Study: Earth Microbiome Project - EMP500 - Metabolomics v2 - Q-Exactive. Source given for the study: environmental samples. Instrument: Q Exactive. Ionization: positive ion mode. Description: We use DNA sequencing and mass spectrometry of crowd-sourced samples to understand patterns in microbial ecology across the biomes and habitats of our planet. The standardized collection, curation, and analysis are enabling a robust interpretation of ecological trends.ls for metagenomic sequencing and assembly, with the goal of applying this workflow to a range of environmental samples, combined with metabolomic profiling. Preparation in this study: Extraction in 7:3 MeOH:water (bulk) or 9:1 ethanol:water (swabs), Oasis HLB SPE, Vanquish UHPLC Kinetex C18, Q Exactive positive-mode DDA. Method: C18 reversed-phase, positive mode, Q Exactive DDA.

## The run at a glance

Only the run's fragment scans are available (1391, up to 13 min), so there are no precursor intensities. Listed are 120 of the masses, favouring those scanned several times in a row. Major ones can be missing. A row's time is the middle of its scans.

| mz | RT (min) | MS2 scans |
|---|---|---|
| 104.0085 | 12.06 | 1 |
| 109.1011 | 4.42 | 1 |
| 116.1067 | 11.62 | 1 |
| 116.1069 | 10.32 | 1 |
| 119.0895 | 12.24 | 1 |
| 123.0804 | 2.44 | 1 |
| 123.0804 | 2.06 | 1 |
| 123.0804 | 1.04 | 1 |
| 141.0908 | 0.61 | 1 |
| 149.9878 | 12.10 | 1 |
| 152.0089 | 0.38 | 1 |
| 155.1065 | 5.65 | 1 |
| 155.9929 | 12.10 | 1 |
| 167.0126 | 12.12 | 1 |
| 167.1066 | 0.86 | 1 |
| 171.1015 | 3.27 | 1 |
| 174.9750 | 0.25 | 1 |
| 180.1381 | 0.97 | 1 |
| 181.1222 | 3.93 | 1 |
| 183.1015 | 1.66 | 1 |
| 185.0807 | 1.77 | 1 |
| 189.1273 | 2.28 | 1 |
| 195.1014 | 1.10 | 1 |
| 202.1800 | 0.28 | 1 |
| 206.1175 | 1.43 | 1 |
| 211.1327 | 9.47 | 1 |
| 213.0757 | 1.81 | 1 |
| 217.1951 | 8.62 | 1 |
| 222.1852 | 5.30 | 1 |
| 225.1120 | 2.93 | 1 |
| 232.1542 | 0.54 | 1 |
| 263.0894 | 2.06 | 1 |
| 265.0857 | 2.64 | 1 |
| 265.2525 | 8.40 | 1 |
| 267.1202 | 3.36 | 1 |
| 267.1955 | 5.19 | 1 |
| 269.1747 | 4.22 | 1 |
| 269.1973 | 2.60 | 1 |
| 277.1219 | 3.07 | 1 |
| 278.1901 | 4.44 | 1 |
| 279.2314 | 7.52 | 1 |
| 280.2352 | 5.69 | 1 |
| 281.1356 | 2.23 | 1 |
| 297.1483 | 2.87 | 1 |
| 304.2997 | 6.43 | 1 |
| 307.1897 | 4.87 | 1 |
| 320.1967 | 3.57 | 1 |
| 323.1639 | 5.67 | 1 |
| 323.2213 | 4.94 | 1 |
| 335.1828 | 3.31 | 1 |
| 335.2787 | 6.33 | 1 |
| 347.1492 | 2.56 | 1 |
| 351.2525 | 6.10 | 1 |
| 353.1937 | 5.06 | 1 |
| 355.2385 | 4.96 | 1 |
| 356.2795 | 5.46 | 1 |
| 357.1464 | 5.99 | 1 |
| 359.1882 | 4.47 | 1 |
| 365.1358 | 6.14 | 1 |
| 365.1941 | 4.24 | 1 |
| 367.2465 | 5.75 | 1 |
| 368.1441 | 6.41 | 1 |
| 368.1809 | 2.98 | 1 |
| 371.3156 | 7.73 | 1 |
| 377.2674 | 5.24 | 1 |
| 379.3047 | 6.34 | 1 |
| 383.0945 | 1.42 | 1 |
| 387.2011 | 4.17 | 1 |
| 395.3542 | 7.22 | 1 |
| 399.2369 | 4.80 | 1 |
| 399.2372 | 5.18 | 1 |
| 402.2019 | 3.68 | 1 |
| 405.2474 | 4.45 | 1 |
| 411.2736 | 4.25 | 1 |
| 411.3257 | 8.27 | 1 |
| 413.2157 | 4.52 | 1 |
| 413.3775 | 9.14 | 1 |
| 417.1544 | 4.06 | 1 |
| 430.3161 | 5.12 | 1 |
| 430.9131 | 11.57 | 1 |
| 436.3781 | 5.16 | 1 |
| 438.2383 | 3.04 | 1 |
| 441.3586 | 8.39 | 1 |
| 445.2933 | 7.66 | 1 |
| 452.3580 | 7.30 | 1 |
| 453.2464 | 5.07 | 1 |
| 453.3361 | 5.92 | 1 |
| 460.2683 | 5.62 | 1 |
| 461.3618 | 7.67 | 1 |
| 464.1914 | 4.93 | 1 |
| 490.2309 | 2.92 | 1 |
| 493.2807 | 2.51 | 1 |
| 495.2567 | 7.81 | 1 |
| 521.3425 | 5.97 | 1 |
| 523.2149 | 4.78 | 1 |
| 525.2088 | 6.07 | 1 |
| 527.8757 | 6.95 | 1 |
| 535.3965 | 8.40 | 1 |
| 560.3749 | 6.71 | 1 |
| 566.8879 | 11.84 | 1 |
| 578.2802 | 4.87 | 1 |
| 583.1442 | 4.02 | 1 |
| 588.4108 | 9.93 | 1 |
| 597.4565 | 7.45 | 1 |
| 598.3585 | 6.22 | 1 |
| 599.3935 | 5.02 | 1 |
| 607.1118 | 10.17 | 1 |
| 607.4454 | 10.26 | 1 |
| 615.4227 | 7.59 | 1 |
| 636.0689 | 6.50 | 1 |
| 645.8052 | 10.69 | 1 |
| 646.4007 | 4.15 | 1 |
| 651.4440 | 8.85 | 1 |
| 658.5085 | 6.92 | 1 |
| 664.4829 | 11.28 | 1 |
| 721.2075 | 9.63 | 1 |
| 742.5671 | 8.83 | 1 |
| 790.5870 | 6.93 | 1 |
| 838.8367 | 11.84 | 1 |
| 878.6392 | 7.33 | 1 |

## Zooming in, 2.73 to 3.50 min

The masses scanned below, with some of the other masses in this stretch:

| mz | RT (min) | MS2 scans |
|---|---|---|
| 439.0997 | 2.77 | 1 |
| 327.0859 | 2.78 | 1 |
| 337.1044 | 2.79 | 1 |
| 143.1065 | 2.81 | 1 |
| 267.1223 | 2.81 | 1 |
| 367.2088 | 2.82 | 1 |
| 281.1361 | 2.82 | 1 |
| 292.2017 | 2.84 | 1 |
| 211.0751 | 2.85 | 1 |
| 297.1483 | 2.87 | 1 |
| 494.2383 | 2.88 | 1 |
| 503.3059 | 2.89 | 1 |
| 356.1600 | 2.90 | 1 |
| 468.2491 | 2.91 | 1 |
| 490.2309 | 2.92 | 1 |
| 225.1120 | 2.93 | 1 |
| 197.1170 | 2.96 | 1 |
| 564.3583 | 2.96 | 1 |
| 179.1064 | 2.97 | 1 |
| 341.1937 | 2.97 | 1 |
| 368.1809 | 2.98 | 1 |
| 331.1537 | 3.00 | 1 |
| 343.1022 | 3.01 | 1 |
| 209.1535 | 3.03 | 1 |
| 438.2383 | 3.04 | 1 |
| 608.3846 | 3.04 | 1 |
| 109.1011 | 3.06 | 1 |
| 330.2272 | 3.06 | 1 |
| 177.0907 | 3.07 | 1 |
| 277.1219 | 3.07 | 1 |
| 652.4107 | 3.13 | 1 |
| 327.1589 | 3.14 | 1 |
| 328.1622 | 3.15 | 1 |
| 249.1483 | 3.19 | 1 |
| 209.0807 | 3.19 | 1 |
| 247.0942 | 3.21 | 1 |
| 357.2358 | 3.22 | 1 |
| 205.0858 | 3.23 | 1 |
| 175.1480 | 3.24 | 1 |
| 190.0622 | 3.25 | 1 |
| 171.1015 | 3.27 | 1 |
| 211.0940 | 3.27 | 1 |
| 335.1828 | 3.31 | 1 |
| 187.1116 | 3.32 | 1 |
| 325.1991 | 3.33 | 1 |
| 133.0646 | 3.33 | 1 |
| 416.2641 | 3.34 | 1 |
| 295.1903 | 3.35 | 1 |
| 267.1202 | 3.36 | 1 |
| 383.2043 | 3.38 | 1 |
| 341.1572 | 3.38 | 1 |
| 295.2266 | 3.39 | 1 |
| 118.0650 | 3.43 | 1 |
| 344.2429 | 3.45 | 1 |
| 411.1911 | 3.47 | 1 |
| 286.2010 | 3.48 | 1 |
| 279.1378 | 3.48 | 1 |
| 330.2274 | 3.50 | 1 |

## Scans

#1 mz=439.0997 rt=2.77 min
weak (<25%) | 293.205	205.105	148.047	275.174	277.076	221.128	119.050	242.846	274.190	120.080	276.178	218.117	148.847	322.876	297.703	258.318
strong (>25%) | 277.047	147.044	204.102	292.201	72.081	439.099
Likely formula C21H20O9 ([M+Na]+, ion C21H20NaO9+).

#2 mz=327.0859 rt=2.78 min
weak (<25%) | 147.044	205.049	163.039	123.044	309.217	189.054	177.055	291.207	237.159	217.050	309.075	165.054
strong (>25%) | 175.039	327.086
Composition C18H15O6+; not identified further. Estimated probability 1.00. Class: Flavonoids.
Peak formulas, by exact mass:
  123.044: C7H7O2+
  147.044: C9H7O2+
  163.039: C9H7O3+
  175.039: C10H7O3+
  177.055: C10H9O3+
  189.054: C11H9O3+
  205.049: C11H9O4+
  217.050: C12H9O4+
  309.075: C18H13O5+
  327.086: precursor

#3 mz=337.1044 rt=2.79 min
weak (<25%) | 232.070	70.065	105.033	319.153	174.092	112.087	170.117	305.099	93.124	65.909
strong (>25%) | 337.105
Small ions: 112.087 C5H10N3+, 70.065 C4H8N+. Often a marker: 70.065 (proline immonium); isomers are possible. No formula scored well. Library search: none.

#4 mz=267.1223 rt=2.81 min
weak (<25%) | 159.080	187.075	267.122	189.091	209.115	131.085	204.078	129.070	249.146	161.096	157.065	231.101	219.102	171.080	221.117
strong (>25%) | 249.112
Likely formula C14H18O5 ([M+H]+, ion C14H19O5+). Estimated probability 0.93.
Peak formulas, by exact mass:
  129.070: C10H9+
  131.085: C10H11+
  157.065: C11H9O+
  159.080: C11H11O+
  161.096: C11H13O+
  187.075: C12H11O2+
  189.091: C12H13O2+
  219.102: C13H15O3+
  231.101: C14H15O3+
  249.112: C14H17O4+
  267.122: precursor

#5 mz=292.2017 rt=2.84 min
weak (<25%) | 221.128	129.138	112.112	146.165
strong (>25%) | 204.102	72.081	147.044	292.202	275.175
Level 3: related to the [M+H]+ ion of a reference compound, NCCCCNCCCNC(=O)C=Cc1ccccc1, with +O (+15.9949 Da). Ion C16H26N3O2+, neutral C16H25N3O2. Most simply an extra oxygen (hydroxylated or oxidized form), position undetermined. The formula is firmer than the structure.
Peak formulas, by exact mass:
  72.081: C4H10N+
  112.112: C7H14N+
  147.044: C9H7O2+
  204.102: C12H14NO2+
  221.128: C12H17N2O2+
  275.175: C16H23N2O2+
  292.202: precursor

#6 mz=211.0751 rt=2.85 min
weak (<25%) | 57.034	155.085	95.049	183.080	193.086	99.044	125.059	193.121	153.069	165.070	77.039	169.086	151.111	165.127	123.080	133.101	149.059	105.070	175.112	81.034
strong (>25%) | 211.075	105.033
Composition C14H11O2+; not identified further. Estimated probability 0.99.
Peak formulas, by exact mass:
  57.034: C3H5O+
  77.039: C6H5+
  81.034: C5H5O+
  95.049: C6H7O+
  105.033: C7H5O+
  153.069: C12H9+
  155.085: C12H11+
  165.070: C13H9+
  183.080: C13H11O+
  211.075: precursor

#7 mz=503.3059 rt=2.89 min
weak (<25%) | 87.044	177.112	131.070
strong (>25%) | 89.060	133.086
[M+H]+ of undecaethylene glycol (C22H46O12); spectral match. C(COCCOCCOCCOCCOCCOCCOCCOCCOCCO)OCCO. Belongs to Organic oxygen compounds > Organooxygen compounds.
Peak formulas, by exact mass:
  87.044: C4H7O2+
  89.060: C4H9O2+
  131.070: C6H11O3+
  133.086: C6H13O3+
  177.112: C8H17O4+

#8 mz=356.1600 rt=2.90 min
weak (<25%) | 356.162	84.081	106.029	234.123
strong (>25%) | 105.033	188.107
Likely formula C19H21N3O4 ([M+H]+, ion C19H22N3O4+). Estimated probability 0.88.
Peak formulas, by exact mass:
  84.081: C5H10N+
  105.033: C7H5O+
  106.029: C6H4NO+
  188.107: C12H14NO+
  356.162: precursor
Chance of each structure for C19H21N3O4 [M+H]+:
  O=C(NCCCCC(NC(=O)c1cccnc1)C(=O)O)c1ccccc1 (in silico) 17%
  O=C(NCCCCC(NC(=O)c1ccccc1)C(=O)O)c1cccnc1 (in silico) 4%
  none of these 79%

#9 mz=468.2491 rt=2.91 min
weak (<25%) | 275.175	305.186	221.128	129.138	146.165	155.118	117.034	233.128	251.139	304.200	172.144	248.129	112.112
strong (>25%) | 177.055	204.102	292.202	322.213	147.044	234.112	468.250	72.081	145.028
Tentatively COc1cc(C=CC(=O)NCCCCNCCCNC(=O)C=Cc2ccc(O)cc2)ccc1O or a related isomer (C26H33N3O5, [M+H]+). Estimated probability 0.52.
Peak formulas, by exact mass:
  72.081: C4H10N+
  117.034: C8H5O+
  129.138: C7H17N2+
  145.028: C9H5O2+
  146.165: C7H20N3+
  147.044: C9H7O2+
  155.118: C8H15N2O+
  177.055: C10H9O3+
  204.102: C12H14NO2+
  221.128: C12H17N2O2+
  234.112: C13H16NO3+
  275.175: C16H23N2O2+
  292.202: C16H26N3O2+
  305.186: C17H25N2O3+
  322.213: C17H28N3O3+
  468.250: precursor
Chance of each structure for C26H33N3O5 [M+H]+:
  COc1cc(C=CC(=O)NCCCCNCCCNC(=O)C=Cc2ccc(O)cc2)ccc1O 4%
  COc1cc(C=CC(=O)NCCCN(CCCCN)C(=O)C=Cc2ccc(O)cc2)ccc1O 4%
  COc1cc(C=CC(=O)NCCCNCCCCNC(=O)C=Cc2ccc(O)cc2)ccc1O 3%
  COc1cc(C=CC(=O)N(CCCCN)CCCNC(=O)C=Cc2ccc(O)cc2)ccc1O 3%
  none of these 86%

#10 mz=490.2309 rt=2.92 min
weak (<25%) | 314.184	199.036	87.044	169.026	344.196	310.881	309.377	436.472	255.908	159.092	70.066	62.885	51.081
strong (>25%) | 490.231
Elutes with scan 9, and the two masses fit one molecule, C26H33N3O5, as [M+H]+ there and [M+Na]+ here. That would make the ion C26H33N3NaO5+.
Peak formulas, by exact mass:
  70.066: C4H8N+
  87.044: C4H7O2+
  159.092: C10H11N2+
  169.026: C9H6NaO2+
  199.036: C10H8NaO3+
  314.184: C16H25N3NaO2+
  490.231: precursor

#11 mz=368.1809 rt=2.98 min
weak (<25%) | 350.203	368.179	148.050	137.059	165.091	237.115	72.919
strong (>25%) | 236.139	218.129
Likely formula C17H25N3O6 ([M+H]+, ion C17H26N3O6+). Estimated probability 0.96. Class: Pyrimidine nucleosides.
Peak formulas, by exact mass:
  148.050: C7H6N3O+
  165.091: C10H13O2+
  218.129: C12H16N3O+
  236.139: C12H18N3O2+
  368.179: precursor
Chance of each structure for C17H25N3O6 [M+H]+:
  CCCCCC(O)c1cnc2ccn(C3OC(CO)C(O)C3O)c(=O)n12 (in silico) 15%
  none of these 85%

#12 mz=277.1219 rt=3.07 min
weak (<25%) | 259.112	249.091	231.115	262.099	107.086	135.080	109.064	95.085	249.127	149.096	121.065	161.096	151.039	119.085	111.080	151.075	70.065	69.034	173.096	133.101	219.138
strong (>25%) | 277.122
Losses from the precursor: H2O to 259.112, CO to 249.127, C2H4 to 249.091, CH2O2 to 231.115. Small ions: 119.085 C9H11+, 111.080 C7H11O+, 109.064 C7H9O+, 107.086 C8H11+, 95.085 C7H11+, 70.065 C4H8N+, 69.034 C4H5O+. Often a marker: 70.065 (proline immonium); isomers are possible. No formula scored well. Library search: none.

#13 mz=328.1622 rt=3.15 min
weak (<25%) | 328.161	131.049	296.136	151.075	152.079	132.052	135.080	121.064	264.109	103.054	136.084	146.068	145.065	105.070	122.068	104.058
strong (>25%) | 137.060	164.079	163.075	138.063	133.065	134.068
Composition C20H23O4+; not identified further. What was isolated is the M+1 isotope of that ion. Estimated probability 0.97.

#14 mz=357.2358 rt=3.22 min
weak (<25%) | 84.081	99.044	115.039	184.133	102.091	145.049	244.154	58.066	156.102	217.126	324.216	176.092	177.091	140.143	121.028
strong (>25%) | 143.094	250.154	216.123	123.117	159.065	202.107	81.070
Small ions: 156.102 C8H14NO2+, 140.143 C9H18N+, 123.117 C9H15+, 115.039 C5H7O3+, 102.091 C5H12NO+, 99.044 C5H7O2+, 84.081 C5H10N+, 81.070 C6H9+, 58.066 C3H8N+. Often a marker: 84.081 (lysine or pipecolate immonium); isomers are possible. No formula scored well. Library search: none.

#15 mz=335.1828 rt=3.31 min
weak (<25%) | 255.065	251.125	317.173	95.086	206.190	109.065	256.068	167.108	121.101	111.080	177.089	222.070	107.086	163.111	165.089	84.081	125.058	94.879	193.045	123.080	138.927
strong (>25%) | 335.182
Ion formula probably C17H28NaO5+.

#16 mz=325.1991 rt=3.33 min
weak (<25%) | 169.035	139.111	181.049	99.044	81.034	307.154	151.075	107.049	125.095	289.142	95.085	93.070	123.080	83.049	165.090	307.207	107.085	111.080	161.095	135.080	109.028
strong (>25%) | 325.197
Small ions: 161.095 C11H13O+, 139.111 C9H15O+, 135.080 C9H11O+, 123.080 C8H11O+, 111.080 C7H11O+, 109.028 C6H5O2+, 107.085 C8H11+, 107.049 C7H7O+, 99.044 C5H7O2+, 95.085 C7H11+, 93.070 C7H9+, 83.049 C5H7O+, 81.034 C5H5O+. No formula scored well. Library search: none.

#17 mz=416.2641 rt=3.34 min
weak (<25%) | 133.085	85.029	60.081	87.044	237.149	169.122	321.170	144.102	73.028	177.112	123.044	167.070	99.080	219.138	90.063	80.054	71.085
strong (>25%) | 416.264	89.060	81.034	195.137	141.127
Ion formula probably C21H38NO7+. Estimated probability 0.56.
Peak formulas, by exact mass:
  60.081: C3H10N+
  71.085: C5H11+
  73.028: C3H5O2+
  81.034: C5H5O+
  85.029: C4H5O2+
  87.044: C4H7O2+
  89.060: C4H9O2+
  99.080: C6H11O+
  123.044: C7H7O2+
  133.085: C6H13O3+
  141.127: C9H17O+
  144.102: C7H14NO2+
  167.070: C9H11O3+
  169.122: C10H17O2+
  177.112: C8H17O4+
  195.137: C12H19O2+
  219.138: C14H19O2+
  237.149: C14H21O3+
  321.170: C18H25O5+
  416.264: precursor

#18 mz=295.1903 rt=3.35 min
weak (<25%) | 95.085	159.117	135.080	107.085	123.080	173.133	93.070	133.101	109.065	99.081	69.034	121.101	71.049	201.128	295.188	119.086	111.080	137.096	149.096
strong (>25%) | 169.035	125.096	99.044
Likely formula C17H26O4 ([M+H]+, ion C17H27O4+). Estimated probability 0.80.
Peak formulas, by exact mass:
  69.034: C4H5O+
  71.049: C4H7O+
  93.070: C7H9+
  95.085: C7H11+
  99.044: C5H7O2+
  99.081: C6H11O+
  107.085: C8H11+
  109.065: C7H9O+
  111.080: C7H11O+
  119.086: C9H11+
  121.101: C9H13+
  123.080: C8H11O+
  125.096: C8H13O+
  133.101: C10H13+
  135.080: C9H11O+
  137.096: C9H13O+
  149.096: C10H13O+
  159.117: C12H15+
  173.133: C13H17+
  201.128: C14H17O+
  295.188: precursor

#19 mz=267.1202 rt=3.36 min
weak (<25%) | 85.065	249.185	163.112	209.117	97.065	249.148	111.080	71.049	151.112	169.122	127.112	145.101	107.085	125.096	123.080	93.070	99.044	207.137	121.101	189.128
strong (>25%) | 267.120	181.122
Likely formula C12H20O5 ([M+Na]+, ion C12H20NaO5+). A better scan would help confirm this. Estimated probability 0.70.
Peak formulas, by exact mass:
  71.049: C4H7O+
  85.065: C5H9O+
  93.070: C7H9+
  97.065: C6H9O+
  99.044: C5H7O2+
  107.085: C8H11+
  111.080: C7H11O+
  121.101: C9H13+
  123.080: C8H11O+
  125.096: C8H13O+
  127.112: C8H15O+
  145.101: C11H13+
  151.112: C10H15O+
  163.112: C11H15O+
  169.122: C10H17O2+
  181.122: C11H17O2+
  209.117: C12H17O3+
  267.120: precursor

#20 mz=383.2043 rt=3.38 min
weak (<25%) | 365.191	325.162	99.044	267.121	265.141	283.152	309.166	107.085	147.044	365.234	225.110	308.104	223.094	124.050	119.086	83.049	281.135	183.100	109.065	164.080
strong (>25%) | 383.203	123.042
Ion formula probably C18H32NaO7+. A better scan would help confirm this. Estimated probability 0.69.
Peak formulas, by exact mass:
  83.049: C5H7O+
  99.044: C5H7O2+
  107.085: C8H11+
  109.065: C7H9O+
  119.086: C9H11+
  123.042: C5H8NaO2+
  147.044: C9H7O2+
  223.094: C10H16NaO4+
  225.110: C10H18NaO4+
  265.141: C13H22NaO4+
  283.152: C13H24NaO5+
  309.166: C15H26NaO5+
  325.162: C15H26NaO6+
  383.203: precursor

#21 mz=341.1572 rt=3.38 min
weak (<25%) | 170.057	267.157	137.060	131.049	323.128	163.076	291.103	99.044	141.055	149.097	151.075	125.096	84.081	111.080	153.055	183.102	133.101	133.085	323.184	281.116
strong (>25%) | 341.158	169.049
Ion formula probably C15H26NaO7+. Another ion of the same compound would help confirm this. Estimated probability 0.77.
Peak formulas, by exact mass:
  99.044: C5H7O2+
  111.080: C7H11O+
  125.096: C8H13O+
  131.049: C9H7O+
  133.085: C6H13O3+
  133.101: C10H13+
  137.060: C8H9O2+
  141.055: C7H9O3+
  151.075: C9H11O2+
  153.055: C8H9O3+
  163.076: C10H11O2+
  169.049: C8H9O4+
  170.057: C8H10O4+•
  183.102: C10H15O3+
  267.157: C13H24NaO4+
  341.158: precursor

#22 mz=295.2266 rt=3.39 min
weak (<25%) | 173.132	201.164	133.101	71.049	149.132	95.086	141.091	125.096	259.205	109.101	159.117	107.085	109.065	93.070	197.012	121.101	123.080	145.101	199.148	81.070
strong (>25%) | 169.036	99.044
Likely formula C18H30O3 ([M+H]+, ion C18H31O3+). Estimated probability 0.89.
Peak formulas, by exact mass:
  71.049: C4H7O+
  81.070: C6H9+
  93.070: C7H9+
  95.086: C7H11+
  99.044: C5H7O2+
  107.085: C8H11+
  109.065: C7H9O+
  109.101: C8H13+
  121.101: C9H13+
  123.080: C8H11O+
  125.096: C8H13O+
  133.101: C10H13+
  141.091: C8H13O2+
  145.101: C11H13+
  149.132: C11H17+
  159.117: C12H15+
  199.148: C15H19+
  201.164: C15H21+
  259.205: C18H27O+

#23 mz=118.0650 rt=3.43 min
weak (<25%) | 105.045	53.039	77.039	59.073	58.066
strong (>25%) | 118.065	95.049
Ion formula probably C8H8N+.

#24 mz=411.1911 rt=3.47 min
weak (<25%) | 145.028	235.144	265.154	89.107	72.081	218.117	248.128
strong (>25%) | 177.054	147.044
Likely COc1cc(C=CC(=O)NCCCCNC(=O)C=Cc2ccc(O)cc2)ccc1O (C23H26N2O5, [M+H]+). Estimated probability 0.73.
Peak formulas, by exact mass:
  72.081: C4H10N+
  89.107: C4H13N2+
  145.028: C9H5O2+
  147.044: C9H7O2+ coumaroyl acylium
  177.054: C10H9O3+ feruloyl acylium
  218.117: C13H16NO2+
  235.144: C13H19N2O2+
  265.154: C14H21N2O3+
Chance of each structure for C23H26N2O5 [M+H]+:
  COc1cc(C=CC(=O)NCCCCNC(=O)C=Cc2ccc(O)cc2)ccc1O 73%
  Coumaroyl feruloylputrescine, COc1cc(C=CC(=O)N(CCCCN)C(=O)C=Cc2ccc(O)cc2)ccc1O 4%
  none of these 23%

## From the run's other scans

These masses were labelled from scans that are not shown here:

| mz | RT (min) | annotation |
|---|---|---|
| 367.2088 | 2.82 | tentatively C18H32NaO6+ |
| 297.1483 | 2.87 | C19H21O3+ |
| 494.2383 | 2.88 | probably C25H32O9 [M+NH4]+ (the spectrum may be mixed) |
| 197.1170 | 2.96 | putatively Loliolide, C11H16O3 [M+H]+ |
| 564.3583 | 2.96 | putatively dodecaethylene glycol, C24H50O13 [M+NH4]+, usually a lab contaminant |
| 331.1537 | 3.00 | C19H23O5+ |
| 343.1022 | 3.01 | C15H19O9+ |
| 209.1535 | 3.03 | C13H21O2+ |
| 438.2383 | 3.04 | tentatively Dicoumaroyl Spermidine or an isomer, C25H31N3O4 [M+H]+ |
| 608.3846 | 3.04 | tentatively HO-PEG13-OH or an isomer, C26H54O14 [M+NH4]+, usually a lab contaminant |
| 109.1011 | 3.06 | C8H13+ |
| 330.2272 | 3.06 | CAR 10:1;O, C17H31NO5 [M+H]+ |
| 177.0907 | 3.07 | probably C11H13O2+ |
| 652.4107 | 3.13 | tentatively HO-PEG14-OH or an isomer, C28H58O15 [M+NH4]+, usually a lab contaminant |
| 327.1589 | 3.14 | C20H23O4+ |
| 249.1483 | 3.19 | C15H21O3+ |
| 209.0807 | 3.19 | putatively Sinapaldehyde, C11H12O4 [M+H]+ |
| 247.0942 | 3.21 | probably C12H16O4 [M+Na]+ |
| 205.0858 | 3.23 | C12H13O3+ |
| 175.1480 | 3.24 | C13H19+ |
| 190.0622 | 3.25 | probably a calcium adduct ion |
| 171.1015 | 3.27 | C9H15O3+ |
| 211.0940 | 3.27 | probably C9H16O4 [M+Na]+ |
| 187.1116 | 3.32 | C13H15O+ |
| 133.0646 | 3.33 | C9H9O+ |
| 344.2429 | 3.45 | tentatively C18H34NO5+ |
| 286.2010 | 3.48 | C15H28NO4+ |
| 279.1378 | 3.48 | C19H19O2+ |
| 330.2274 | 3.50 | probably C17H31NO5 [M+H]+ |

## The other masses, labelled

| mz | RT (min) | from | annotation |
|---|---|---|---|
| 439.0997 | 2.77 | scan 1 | probably C21H20O9 [M+Na]+ |
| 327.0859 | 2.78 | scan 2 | C18H15O6+ |
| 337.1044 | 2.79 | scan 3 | not assigned |
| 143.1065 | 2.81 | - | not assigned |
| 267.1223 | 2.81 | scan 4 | probably C14H18O5 [M+H]+ |
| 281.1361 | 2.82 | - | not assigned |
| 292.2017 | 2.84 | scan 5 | probably C16H25N3O2 [M+H]+ |
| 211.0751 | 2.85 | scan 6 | C14H11O2+ |
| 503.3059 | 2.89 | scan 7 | putatively undecaethylene glycol, C22H46O12 [M+H]+, usually a lab contaminant |
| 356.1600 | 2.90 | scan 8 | probably C19H21N3O4 [M+H]+ |
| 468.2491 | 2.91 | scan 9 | tentatively COc1cc(C=CC(=O)NCCCCNCCCNC(=O)C=Cc2ccc(O)cc2)ccc1O or an isomer, C26H33N3O5 [M+H]+ |
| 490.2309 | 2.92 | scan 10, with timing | probably [M+Na]+ of the molecule that gives 468.2491 (C26H33N3O5) |
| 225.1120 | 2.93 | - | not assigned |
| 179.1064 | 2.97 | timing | probably [M+H-H2O]+ of the molecule that gives 197.1170 (putatively Loliolide) |
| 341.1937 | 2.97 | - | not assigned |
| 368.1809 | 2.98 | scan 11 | probably C17H25N3O6 [M+H]+ |
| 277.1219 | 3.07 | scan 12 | not assigned |
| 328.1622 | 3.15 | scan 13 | perhaps an isotope peak of C20H23O4+ |
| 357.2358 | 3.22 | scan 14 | not assigned |
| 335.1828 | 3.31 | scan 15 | tentatively C17H28NaO5+ |
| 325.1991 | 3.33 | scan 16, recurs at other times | not assigned (perhaps background, or a peak's tail) |
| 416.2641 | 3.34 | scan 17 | tentatively C21H38NO7+ |
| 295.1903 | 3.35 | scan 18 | probably C17H26O4 [M+H]+ |
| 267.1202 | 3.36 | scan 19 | probably C12H20O5 [M+Na]+ |
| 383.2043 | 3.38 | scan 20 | tentatively C18H32NaO7+ |
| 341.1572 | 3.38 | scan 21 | tentatively C15H26NaO7+ |
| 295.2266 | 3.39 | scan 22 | probably C18H30O3 [M+H]+ |
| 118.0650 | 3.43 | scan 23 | tentatively C8H8N+ |
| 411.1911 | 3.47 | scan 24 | likely COc1cc(C=CC(=O)NCCCCNC(=O)C=Cc2ccc(O)cc2)ccc1O, C23H26N2O5 [M+H]+ |

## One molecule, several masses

- At 2.91 min, 2 masses probably come from one molecule, tentatively COc1cc(C=CC(=O)NCCCCNCCCNC(=O)C=Cc2ccc(O)cc2)ccc1O or an isomer (C26H33N3O5): 468.2491 [M+H]+ and 490.2309 [M+Na]+.
- At 2.96 min, 2 masses probably come from one molecule, putatively Loliolide (C11H16O3): 197.1170 [M+H]+ and 179.1064 [M+H-H2O]+.